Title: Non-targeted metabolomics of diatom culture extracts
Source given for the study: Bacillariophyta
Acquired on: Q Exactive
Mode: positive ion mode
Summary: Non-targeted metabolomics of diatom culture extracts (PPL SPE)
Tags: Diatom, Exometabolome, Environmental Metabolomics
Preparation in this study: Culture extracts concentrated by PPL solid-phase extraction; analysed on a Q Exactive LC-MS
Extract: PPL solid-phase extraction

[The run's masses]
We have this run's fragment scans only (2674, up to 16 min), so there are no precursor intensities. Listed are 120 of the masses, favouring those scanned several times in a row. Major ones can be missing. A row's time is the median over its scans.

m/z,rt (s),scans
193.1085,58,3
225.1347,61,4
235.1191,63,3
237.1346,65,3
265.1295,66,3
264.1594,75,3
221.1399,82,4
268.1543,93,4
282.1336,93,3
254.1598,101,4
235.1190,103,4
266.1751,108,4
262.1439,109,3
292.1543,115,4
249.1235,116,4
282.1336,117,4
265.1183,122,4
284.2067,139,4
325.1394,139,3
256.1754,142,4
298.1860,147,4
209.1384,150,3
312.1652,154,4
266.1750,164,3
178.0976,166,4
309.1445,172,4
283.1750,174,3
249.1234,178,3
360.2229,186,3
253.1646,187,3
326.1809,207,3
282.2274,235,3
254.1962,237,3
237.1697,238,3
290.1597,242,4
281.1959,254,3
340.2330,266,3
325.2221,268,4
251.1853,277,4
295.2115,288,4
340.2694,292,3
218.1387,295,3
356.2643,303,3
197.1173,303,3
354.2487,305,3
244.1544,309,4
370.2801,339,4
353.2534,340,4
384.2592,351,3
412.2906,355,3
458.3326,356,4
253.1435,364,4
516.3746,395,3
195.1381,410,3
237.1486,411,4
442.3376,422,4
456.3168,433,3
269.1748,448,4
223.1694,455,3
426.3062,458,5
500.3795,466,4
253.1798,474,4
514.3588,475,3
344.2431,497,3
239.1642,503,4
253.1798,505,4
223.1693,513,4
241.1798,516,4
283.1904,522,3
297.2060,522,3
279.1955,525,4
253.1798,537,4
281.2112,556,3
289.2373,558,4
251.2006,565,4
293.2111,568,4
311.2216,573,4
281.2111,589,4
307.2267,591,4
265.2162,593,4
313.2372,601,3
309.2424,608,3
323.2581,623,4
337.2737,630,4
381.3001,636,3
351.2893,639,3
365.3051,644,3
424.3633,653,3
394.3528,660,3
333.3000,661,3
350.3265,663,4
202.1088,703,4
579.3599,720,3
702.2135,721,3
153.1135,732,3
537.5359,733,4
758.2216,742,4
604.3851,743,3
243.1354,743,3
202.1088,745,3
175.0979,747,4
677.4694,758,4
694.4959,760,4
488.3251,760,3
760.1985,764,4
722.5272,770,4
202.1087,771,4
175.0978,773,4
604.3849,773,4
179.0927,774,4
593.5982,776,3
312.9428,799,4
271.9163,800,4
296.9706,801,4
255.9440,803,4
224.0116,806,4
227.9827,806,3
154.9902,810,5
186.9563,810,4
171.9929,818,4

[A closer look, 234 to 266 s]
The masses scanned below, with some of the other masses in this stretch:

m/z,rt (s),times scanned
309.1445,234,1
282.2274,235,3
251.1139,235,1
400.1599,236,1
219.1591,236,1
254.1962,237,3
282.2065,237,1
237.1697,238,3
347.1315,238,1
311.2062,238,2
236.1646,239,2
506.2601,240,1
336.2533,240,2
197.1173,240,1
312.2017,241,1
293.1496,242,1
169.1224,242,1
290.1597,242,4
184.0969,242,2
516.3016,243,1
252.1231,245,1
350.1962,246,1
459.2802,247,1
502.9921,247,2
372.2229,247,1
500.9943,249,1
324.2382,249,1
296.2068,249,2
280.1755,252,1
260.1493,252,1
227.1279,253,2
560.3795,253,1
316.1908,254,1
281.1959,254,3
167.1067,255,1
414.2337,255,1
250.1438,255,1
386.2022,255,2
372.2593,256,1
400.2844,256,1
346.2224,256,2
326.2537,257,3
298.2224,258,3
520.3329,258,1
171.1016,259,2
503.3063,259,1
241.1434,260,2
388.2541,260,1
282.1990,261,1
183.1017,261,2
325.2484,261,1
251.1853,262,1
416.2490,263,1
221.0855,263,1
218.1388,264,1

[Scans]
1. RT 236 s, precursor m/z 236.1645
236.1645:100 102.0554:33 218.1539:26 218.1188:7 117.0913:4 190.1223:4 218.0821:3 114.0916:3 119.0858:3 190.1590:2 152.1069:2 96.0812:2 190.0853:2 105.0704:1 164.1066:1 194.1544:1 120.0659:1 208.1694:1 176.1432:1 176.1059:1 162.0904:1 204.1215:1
Likely formula C14H21NO2 ([M+H]+, ion C14H22NO2+). Confidence 0.85.
Fragment ions:
  96.0812 = C6H10N+
  102.0554 = C4H8NO2+
  105.0704 = C8H9+
  114.0916 = C6H12NO+
  117.0913 = C6H13O2+
  119.0858 = C9H11+
  152.1069 = C9H14NO+ (loss of C5H8O)
  190.1590 = C13H20N+ (loss of CH2O2)
  218.1539 = C14H20NO+ (loss of H2O)
  236.1645 = precursor

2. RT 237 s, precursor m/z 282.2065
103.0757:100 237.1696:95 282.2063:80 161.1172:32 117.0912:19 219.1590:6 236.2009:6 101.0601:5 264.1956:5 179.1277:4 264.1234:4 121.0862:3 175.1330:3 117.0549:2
Tentative composition C16H28NO3+. This spectrum alone may not be enough to confirm it. Confidence 0.60.
Fragment ions:
  101.0601 = C5H9O2+
  103.0757 = C5H11O2+
  117.0912 = C6H13O2+
  161.1172 = C8H17O3+
  236.2009 = C15H26NO+ (loss of CH2O2)
  282.2063 = precursor

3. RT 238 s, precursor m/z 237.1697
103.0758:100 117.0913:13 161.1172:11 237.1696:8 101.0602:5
The ion is C11H25O5+. Confidence 1.00.
Fragment ions:
  101.0602 = C5H9O2+
  103.0758 = C5H11O2+
  117.0913 = C6H13O2+
  161.1172 = C8H17O3+ (loss of C3H8O2)
  237.1696 = precursor

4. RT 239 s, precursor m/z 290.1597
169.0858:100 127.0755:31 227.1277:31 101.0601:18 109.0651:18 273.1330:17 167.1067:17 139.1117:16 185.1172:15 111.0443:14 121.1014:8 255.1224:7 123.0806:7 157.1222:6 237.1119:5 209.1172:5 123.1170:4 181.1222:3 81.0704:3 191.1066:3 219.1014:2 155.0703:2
Likely formula C13H20O6 ([M+NH4]+, ion C13H24NO6+). Confidence 0.92.
Fragment ions:
  101.0601 = C5H9O2+
  109.0651 = C7H9O+
  111.0443 = C6H7O2+
  123.1170 = C9H15+
  127.0755 = C7H11O2+
  139.1117 = C9H15O+
  157.1222 = C9H17O2+
  167.1067 = C10H15O2+
  169.0858 = C9H13O3+
  185.1172 = C10H17O3+
  209.1172 = C12H17O3+
  227.1277 = C12H19O4+ (loss of CH5NO2)
  237.1119 = C13H17O4+ (loss of 2 H2O + NH3)
Chance of each structure for C13H20O6 [M+NH4]+:
  6,8-dioxotridecanedioic acid, O=C(O)CCCCC(=O)CC(=O)CCCCC(=O)O (5%)
  CCC1CC(=O)OC(C)CC(=O)OC(C)CC(=O)O1 (3%)
  CC(C)(CC(=O)CC(=O)CC(C)(C)C(=O)O)C(=O)O (in silico) (3%)
  none of these (89%)

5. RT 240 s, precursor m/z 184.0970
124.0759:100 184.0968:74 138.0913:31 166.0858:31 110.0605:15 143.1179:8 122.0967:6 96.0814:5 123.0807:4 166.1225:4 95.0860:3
The ion is C9H14NO3+. Confidence 1.00.
Fragment ions:
  96.0814 = C6H10N+ (loss of C3H4O3)
  110.0605 = C6H8NO+ (loss of C3H6O2)
  122.0967 = C8H12N+ (loss of CH2O3)
  124.0759 = C7H10NO+ (loss of C2H4O2)
  138.0913 = C8H12NO+ (loss of CH2O2)
  166.0858 = C9H12NO2+ (loss of H2O)
  184.0968 = precursor

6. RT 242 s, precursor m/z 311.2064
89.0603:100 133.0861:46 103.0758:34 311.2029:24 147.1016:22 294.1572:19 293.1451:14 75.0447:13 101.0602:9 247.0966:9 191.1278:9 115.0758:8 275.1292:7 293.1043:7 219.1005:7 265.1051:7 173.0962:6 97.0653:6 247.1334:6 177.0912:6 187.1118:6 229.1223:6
Likely formula C14H30O7 ([M+H]+, ion C14H31O7+). Confidence 0.97.
Fragment ions:
  75.0447 = C3H7O2+
  89.0603 = C4H9O2+
  97.0653 = C6H9O+
  101.0602 = C5H9O2+
  103.0758 = C5H11O2+
  115.0758 = C6H11O2+
  133.0861 = C6H13O3+
  147.1016 = C7H15O3+
  191.1278 = C9H19O4+

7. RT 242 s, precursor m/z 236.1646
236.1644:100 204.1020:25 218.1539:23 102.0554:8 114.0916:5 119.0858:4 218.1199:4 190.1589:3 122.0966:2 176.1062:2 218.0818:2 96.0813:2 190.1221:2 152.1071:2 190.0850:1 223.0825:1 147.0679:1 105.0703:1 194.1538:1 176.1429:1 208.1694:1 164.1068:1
The ion is C14H22NO2+. Confidence 1.00.
Fragment ions:
  96.0813 = C6H10N+
  102.0554 = C4H8NO2+
  105.0703 = C8H9+
  114.0916 = C6H12NO+
  119.0858 = C9H11+
  122.0966 = C8H12N+
  152.1071 = C9H14NO+ (loss of C5H8O)
  190.1589 = C13H20N+ (loss of CH2O2)
  194.1538 = C12H20NO+ (loss of C2H2O)
  218.1539 = C14H20NO+ (loss of H2O)
  236.1644 = precursor

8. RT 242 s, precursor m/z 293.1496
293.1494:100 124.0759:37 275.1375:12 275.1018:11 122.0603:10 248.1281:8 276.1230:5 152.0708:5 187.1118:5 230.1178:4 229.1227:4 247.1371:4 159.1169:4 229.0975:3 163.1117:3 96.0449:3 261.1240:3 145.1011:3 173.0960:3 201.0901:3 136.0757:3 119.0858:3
Likely formula C15H20N2O4 ([M+H]+, ion C15H21N2O4+). Confidence 0.86.
Fragment ions:
  96.0449 = C5H6NO+
  119.0858 = C9H11+
  122.0603 = C7H8NO+
  124.0759 = C7H10NO+
  136.0757 = C8H10NO+
  145.1011 = C11H13+
  152.0708 = C8H10NO2+
  159.1169 = C12H15+
  163.1117 = C11H15O+
  173.0960 = C12H13O+
  187.1118 = C13H15O+
  229.0975 = C13H13N2O2+
  230.1178 = C14H16NO2+ (loss of CH5NO2)
  248.1281 = C14H18NO3+ (loss of CH3NO)
  261.1240 = C14H17N2O3+ (loss of CH4O)
  276.1230 = C15H18NO4+ (loss of NH3)
  293.1494 = precursor

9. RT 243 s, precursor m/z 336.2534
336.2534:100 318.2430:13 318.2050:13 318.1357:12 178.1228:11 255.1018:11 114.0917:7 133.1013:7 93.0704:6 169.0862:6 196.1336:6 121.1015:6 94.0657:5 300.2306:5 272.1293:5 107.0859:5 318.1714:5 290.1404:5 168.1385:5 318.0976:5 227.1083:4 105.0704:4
The ion is C20H34NO3+. Confidence 1.00.
Fragment ions:
  93.0704 = C7H9+
  94.0657 = C6H8N+
  105.0704 = C8H9+
  107.0859 = C8H11+
  114.0917 = C6H12NO+
  133.1013 = C10H13+
  168.1385 = C10H18NO+
  169.0862 = C9H13O3+
  178.1228 = C11H16NO+
  196.1336 = C11H18NO2+
  318.2430 = C20H32NO2+ (loss of H2O)
  336.2534 = precursor

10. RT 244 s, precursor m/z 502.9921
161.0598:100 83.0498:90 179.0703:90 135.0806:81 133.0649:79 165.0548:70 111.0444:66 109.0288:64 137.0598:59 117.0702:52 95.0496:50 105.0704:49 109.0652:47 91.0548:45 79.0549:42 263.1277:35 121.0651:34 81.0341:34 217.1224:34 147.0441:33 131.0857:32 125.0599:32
By mass alone: 135.0806 C9H11O+, 131.0857 C10H11+, 125.0599 C7H9O2+, 121.0651 C8H9O+, 117.0702 C9H9+, 111.0444 C6H7O2+, 109.0652 C7H9O+, 109.0288 C6H5O2+, 105.0704 C8H9+, 95.0496 C6H7O+, 91.0548 C7H7+, 83.0498 C5H7O+, 81.0341 C5H5O+, 79.0549 C6H7+. Possible markers: 91.0548 (benzyl or tropylium). Ranked ion formulas (unconfirmed): C15H12NaO18+, score 0.13.

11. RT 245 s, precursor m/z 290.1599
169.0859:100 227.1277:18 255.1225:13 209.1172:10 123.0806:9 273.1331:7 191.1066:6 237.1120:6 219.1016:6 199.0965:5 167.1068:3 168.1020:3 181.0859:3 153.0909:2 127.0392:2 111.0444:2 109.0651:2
Likely formula C13H20O6 ([M+NH4]+, ion C13H24NO6+). Confidence 0.98.
Fragment ions:
  169.0859 = C9H13O3+
  191.1066 = C12H15O2+
  199.0965 = C10H15O4+ (loss of C3H9NO2)
  209.1172 = C12H17O3+
  219.1016 = C13H15O3+
  227.1277 = C12H19O4+ (loss of CH5NO2)
  237.1120 = C13H17O4+ (loss of 2 H2O + NH3)
  255.1225 = C13H19O5+ (loss of H2O + NH3)

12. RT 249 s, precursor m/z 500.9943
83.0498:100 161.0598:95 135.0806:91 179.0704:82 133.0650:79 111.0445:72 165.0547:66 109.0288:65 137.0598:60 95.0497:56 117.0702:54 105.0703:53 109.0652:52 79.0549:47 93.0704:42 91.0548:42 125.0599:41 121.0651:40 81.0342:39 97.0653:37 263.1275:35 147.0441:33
By mass alone: 135.0806 C9H11O+, 125.0599 C7H9O2+, 121.0651 C8H9O+, 117.0702 C9H9+, 111.0445 C6H7O2+, 109.0652 C7H9O+, 109.0288 C6H5O2+, 105.0703 C8H9+, 97.0653 C6H9O+, 95.0497 C6H7O+, 93.0704 C7H9+, 91.0548 C7H7+, 83.0498 C5H7O+, 81.0342 C5H5O+, 79.0549 C6H7+. Possible markers: 91.0548 (benzyl or tropylium). Ranked ion formulas (unconfirmed): C24H15BrNaO6+, score 0.13.

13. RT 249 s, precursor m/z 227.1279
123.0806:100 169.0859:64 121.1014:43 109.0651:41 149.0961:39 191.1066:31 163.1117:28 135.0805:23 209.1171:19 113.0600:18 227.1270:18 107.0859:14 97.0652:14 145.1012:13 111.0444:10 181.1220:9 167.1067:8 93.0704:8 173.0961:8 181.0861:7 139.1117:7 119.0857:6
Likely formula C12H18O4 ([M+H]+, ion C12H19O4+). Confidence 0.86.
Fragment ions:
  93.0704 = C7H9+
  97.0652 = C6H9O+
  107.0859 = C8H11+
  109.0651 = C7H9O+
  111.0444 = C6H7O2+
  113.0600 = C6H9O2+
  119.0857 = C9H11+
  135.0805 = C9H11O+ (loss of C3H8O3)
  139.1117 = C9H15O+ (loss of C3H4O3)
  145.1012 = C11H13+
  149.0961 = C10H13O+ (loss of C2H6O3)
  163.1117 = C11H15O+ (loss of CH2O2 + H2O)
  167.1067 = C10H15O2+ (loss of C2H4O2)
  169.0859 = C9H13O3+ (loss of C3H6O)
  173.0961 = C12H13O+ (loss of 3 H2O)
  181.0861 = C10H13O3+ (loss of C2H6O)
  181.1220 = C11H17O2+ (loss of CH2O2)
  191.1066 = C12H15O2+ (loss of 2 H2O)
  209.1171 = C12H17O3+ (loss of H2O)
  227.1270 = precursor

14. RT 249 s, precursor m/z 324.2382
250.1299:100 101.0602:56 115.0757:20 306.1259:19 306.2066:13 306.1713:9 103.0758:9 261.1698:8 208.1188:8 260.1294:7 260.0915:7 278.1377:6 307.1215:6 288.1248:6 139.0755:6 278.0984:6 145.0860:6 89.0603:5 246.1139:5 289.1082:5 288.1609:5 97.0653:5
Tentative composition C15H34NO6+. This spectrum alone may not be enough to confirm it.

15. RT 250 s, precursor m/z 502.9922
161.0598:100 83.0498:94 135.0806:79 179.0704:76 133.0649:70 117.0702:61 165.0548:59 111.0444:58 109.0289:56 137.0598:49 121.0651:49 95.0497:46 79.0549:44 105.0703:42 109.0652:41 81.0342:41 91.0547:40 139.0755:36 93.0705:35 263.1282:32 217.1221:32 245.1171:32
By mass alone: 135.0806 C9H11O+, 121.0651 C8H9O+, 117.0702 C9H9+, 111.0444 C6H7O2+, 109.0652 C7H9O+, 109.0289 C6H5O2+, 105.0703 C8H9+, 95.0497 C6H7O+, 93.0705 C7H9+, 91.0547 C7H7+, 83.0498 C5H7O+, 81.0342 C5H5O+, 79.0549 C6H7+. Possible markers: 91.0547 (benzyl or tropylium).

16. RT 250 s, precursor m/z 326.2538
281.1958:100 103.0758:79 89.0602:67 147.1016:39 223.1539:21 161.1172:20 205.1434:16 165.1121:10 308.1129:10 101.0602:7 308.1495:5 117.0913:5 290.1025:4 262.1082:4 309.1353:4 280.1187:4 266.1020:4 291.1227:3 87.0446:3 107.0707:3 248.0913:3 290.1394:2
Tentative composition C15H36NO6+. Confidence 0.59.
Fragment ions:
  89.0602 = C4H9O2+
  101.0602 = C5H9O2+
  103.0758 = C5H11O2+
  117.0913 = C6H13O2+
  147.1016 = C7H15O3+
  161.1172 = C8H17O3+
  165.1121 = C7H17O4+
  223.1539 = C10H23O5+
  281.1958 = C13H29O6+ (loss of C2H7N)

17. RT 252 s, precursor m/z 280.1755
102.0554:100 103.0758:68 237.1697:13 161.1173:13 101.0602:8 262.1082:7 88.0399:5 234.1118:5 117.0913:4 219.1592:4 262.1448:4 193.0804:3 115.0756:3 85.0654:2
Likely formula C12H25NO6 ([M+H]+, ion C12H26NO6+). Confidence 0.84. Class: Carboxylic acids and derivatives.
Fragment ions:
  88.0399 = C3H6NO2+
  101.0602 = C5H9O2+
  102.0554 = C4H8NO2+
  103.0758 = C5H11O2+
  117.0913 = C6H13O2+
  161.1173 = C8H17O3+
  237.1697 = C11H25O5+ (loss of HNCO)

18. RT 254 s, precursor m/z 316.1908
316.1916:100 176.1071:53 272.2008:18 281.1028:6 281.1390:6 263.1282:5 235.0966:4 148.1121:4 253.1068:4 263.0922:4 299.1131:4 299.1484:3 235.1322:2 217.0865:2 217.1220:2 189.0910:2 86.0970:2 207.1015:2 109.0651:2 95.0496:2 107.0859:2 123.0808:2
Tentative composition C19H26NO3+. Confidence 0.81.
Fragment ions:
  86.0970 = C5H12N+
  148.1121 = C10H14N+
  176.1071 = C11H14NO+
  189.0910 = C12H13O2+
  217.0865 = C13H13O3+ (loss of C6H13N)
  217.1220 = C14H17O2+ (loss of C5H9NO)
  316.1916 = precursor

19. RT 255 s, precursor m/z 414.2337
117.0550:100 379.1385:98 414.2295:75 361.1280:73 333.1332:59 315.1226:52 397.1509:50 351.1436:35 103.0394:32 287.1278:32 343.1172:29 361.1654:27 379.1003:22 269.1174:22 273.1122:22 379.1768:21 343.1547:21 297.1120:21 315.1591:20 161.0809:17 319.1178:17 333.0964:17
By mass alone: 117.0550 C5H9O3+, 103.0394 C4H7O3+.

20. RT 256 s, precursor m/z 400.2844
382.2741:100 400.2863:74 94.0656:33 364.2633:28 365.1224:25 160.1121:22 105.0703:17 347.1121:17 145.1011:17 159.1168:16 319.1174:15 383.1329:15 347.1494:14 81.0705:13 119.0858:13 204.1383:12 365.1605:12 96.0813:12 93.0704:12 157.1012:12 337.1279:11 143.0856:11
Likely formula C25H37NO3 ([M+H]+, ion C25H38NO3+). Confidence 0.87.
Fragment ions:
  81.0705 = C6H9+
  93.0704 = C7H9+
  94.0656 = C6H8N+
  96.0813 = C6H10N+
  105.0703 = C8H9+
  119.0858 = C9H11+
  143.0856 = C11H11+
  145.1011 = C11H13+
  157.1012 = C12H13+
  159.1168 = C12H15+
  160.1121 = C11H14N+
  204.1383 = C13H18NO+
  382.2741 = C25H36NO2+ (loss of H2O)
  400.2863 = precursor

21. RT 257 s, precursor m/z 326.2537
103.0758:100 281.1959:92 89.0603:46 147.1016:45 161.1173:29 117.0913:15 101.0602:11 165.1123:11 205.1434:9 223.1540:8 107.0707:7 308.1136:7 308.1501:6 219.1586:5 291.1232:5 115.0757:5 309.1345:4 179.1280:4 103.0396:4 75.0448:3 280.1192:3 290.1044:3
Tentative composition C15H36NO6+. Confidence 0.59.
Fragment ions:
  89.0603 = C4H9O2+
  101.0602 = C5H9O2+
  103.0758 = C5H11O2+
  107.0707 = C4H11O3+
  115.0757 = C6H11O2+
  117.0913 = C6H13O2+
  147.1016 = C7H15O3+
  161.1173 = C8H17O3+
  165.1123 = C7H17O4+
  223.1540 = C10H23O5+
  281.1959 = C13H29O6+ (loss of C2H7N)

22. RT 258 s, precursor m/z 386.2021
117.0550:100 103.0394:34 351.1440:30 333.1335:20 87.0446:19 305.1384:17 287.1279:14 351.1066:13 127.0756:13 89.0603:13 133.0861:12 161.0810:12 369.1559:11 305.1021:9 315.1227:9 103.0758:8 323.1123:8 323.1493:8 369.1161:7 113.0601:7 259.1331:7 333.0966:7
Tentatively COC(=O)COCCOCCOCCOCCOCCOCC(=O)O or a related isomer (C15H28O10, [M+NH4]+). Confidence 0.51.
Fragment ions:
  87.0446 = C4H7O2+
  89.0603 = C4H9O2+
  103.0394 = C4H7O3+
  103.0758 = C5H11O2+
  113.0601 = C6H9O2+
  117.0550 = C5H9O3+
  127.0756 = C7H11O2+
  133.0861 = C6H13O3+
  161.0810 = C7H13O4+
Chance of each structure for C15H28O10 [M+NH4]+:
  COC(=O)COCCOCCOCCOCCOCCOCC(=O)O (25%)
  none of these (75%)

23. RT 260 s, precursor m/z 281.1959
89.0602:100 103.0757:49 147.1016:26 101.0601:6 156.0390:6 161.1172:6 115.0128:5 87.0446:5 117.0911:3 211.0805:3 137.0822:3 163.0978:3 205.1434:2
Likely formula C13H28O6 ([M+H]+, ion C13H29O6+). Confidence 0.74.
Fragment ions:
  87.0446 = C4H7O2+
  89.0602 = C4H9O2+
  101.0601 = C5H9O2+
  103.0757 = C5H11O2+
  147.1016 = C7H15O3+
  161.1172 = C8H17O3+

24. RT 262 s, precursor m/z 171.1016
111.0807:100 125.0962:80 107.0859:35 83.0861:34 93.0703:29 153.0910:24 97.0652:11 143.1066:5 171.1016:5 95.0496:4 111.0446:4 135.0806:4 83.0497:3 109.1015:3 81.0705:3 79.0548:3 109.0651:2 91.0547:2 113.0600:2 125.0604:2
The ion is C9H15O3+. Confidence 1.00.
Fragment ions:
  83.0861 = C6H11+ (loss of C3H4O3)
  93.0703 = C7H9+ (loss of C2H6O3)
  95.0496 = C6H7O+ (loss of C3H8O2)
  97.0652 = C6H9O+ (loss of C3H6O2)
  107.0859 = C8H11+ (loss of CH2O2 + H2O)
  111.0807 = C7H11O+ (loss of C2H4O2)
  125.0962 = C8H13O+ (loss of CH2O2)
  143.1066 = C8H15O2+ (loss of CO)
  153.0910 = C9H13O2+ (loss of H2O)
  171.1016 = precursor

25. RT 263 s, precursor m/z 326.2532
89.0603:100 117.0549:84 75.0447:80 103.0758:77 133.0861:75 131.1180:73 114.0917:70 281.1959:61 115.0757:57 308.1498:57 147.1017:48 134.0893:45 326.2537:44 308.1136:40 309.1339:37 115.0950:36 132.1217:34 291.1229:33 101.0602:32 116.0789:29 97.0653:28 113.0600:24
Precursor loses C2H7N to 281.1959. By mass alone: 131.1180 C6H15N2O+, 117.0549 C5H9O3+, 115.0757 C6H11O2+, 114.0917 C6H12NO+, 113.0600 C6H9O2+, 103.0758 C5H11O2+, 101.0602 C5H9O2+, 97.0653 C6H9O+, 89.0603 C4H9O2+, 75.0447 C3H7O2+. Possible markers: 89.0603 (polyethylene glycol unit).

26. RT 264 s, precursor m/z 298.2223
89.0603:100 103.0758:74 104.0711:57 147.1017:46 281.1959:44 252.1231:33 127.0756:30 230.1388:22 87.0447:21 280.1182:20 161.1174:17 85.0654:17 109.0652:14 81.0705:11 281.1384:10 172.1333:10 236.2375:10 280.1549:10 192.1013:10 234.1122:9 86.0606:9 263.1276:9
Elutes with scan 23, and the two masses fit one molecule, C13H28O6, as [M+H]+ there and [M+NH4]+ here. That would make the ion C13H32NO6+.
Fragment ions:
  81.0705 = C6H9+
  85.0654 = C5H9O+
  86.0606 = C4H8NO+
  87.0447 = C4H7O2+
  89.0603 = C4H9O2+
  103.0758 = C5H11O2+
  104.0711 = C4H10NO2+
  109.0652 = C7H9O+
  127.0756 = C7H11O2+
  147.1017 = C7H15O3+
  161.1174 = C8H17O3+
  281.1959 = C13H29O6+ (loss of NH3)

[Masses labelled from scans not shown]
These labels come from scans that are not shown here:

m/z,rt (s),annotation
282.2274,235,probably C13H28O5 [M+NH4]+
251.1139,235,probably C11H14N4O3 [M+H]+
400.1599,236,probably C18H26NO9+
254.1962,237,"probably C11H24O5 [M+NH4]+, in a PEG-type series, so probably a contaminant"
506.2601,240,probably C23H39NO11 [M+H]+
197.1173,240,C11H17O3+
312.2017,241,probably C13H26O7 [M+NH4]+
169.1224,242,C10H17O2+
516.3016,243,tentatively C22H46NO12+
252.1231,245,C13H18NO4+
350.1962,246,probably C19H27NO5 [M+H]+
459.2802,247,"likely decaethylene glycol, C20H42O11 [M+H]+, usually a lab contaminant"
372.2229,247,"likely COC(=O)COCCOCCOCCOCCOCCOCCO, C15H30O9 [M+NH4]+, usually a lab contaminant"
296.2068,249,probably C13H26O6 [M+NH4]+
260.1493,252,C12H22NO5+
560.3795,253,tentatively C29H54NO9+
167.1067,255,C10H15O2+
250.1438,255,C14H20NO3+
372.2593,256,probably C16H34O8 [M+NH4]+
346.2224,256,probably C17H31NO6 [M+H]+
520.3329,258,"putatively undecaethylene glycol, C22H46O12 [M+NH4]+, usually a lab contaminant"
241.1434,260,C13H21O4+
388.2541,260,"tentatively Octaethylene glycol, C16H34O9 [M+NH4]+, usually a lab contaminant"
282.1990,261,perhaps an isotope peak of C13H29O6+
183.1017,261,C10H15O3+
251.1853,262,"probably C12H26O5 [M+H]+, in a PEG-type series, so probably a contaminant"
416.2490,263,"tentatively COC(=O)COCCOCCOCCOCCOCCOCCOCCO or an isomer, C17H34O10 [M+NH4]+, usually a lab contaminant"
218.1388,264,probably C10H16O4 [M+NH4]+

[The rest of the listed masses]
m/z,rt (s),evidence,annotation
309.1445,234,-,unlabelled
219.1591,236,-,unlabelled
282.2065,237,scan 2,tentatively C16H28NO3+
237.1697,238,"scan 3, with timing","probably [M+H]+ of the molecule that gives 254.1962 (C11H24O5), in a PEG-type series, so probably a contaminant"
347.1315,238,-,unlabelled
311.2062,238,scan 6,probably C14H30O7 [M+H]+
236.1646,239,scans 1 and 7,probably C14H21NO2 [M+H]+
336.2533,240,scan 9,C20H34NO3+
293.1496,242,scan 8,probably C15H20N2O4 [M+H]+
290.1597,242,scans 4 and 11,probably C13H20O6 [M+NH4]+
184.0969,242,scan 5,C9H14NO3+
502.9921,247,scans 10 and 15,unlabelled
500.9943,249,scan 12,unlabelled
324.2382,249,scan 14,tentatively C15H34NO6+
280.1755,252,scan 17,probably C12H25NO6 [M+H]+
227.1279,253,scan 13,probably C12H18O4 [M+H]+
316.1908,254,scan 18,tentatively C19H26NO3+
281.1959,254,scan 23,"probably C13H28O6 [M+H]+, in a PEG-type series, so probably a contaminant"
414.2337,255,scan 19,unlabelled
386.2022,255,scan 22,"tentatively COC(=O)COCCOCCOCCOCCOCCOCC(=O)O or an isomer, C15H28O10 [M+NH4]+, usually a lab contaminant"
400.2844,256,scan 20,probably C25H37NO3 [M+H]+
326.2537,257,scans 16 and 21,tentatively C15H36NO6+
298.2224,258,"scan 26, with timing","probably [M+NH4]+ of the molecule that gives 281.1959 (C13H28O6), in a PEG-type series, so probably a contaminant"
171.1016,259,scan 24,C9H15O3+
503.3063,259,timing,"probably [M+H]+ of the molecule that gives 520.3329 (putatively undecaethylene glycol), usually a lab contaminant"
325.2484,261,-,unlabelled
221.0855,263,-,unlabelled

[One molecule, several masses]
- At 237 s, 2 masses probably come from one molecule, C11H24O5, in a PEG-type series, so probably a contaminant: 254.1962 [M+NH4]+ and 237.1697 [M+H]+.
- At 254 s, 2 masses probably come from one molecule, C13H28O6, in a PEG-type series, so probably a contaminant: 281.1959 [M+H]+ and 298.2224 [M+NH4]+.
- At 258 s, 2 masses probably come from one molecule, putatively undecaethylene glycol (C22H46O12), usually a lab contaminant: 520.3329 [M+NH4]+ and 503.3063 [M+H]+.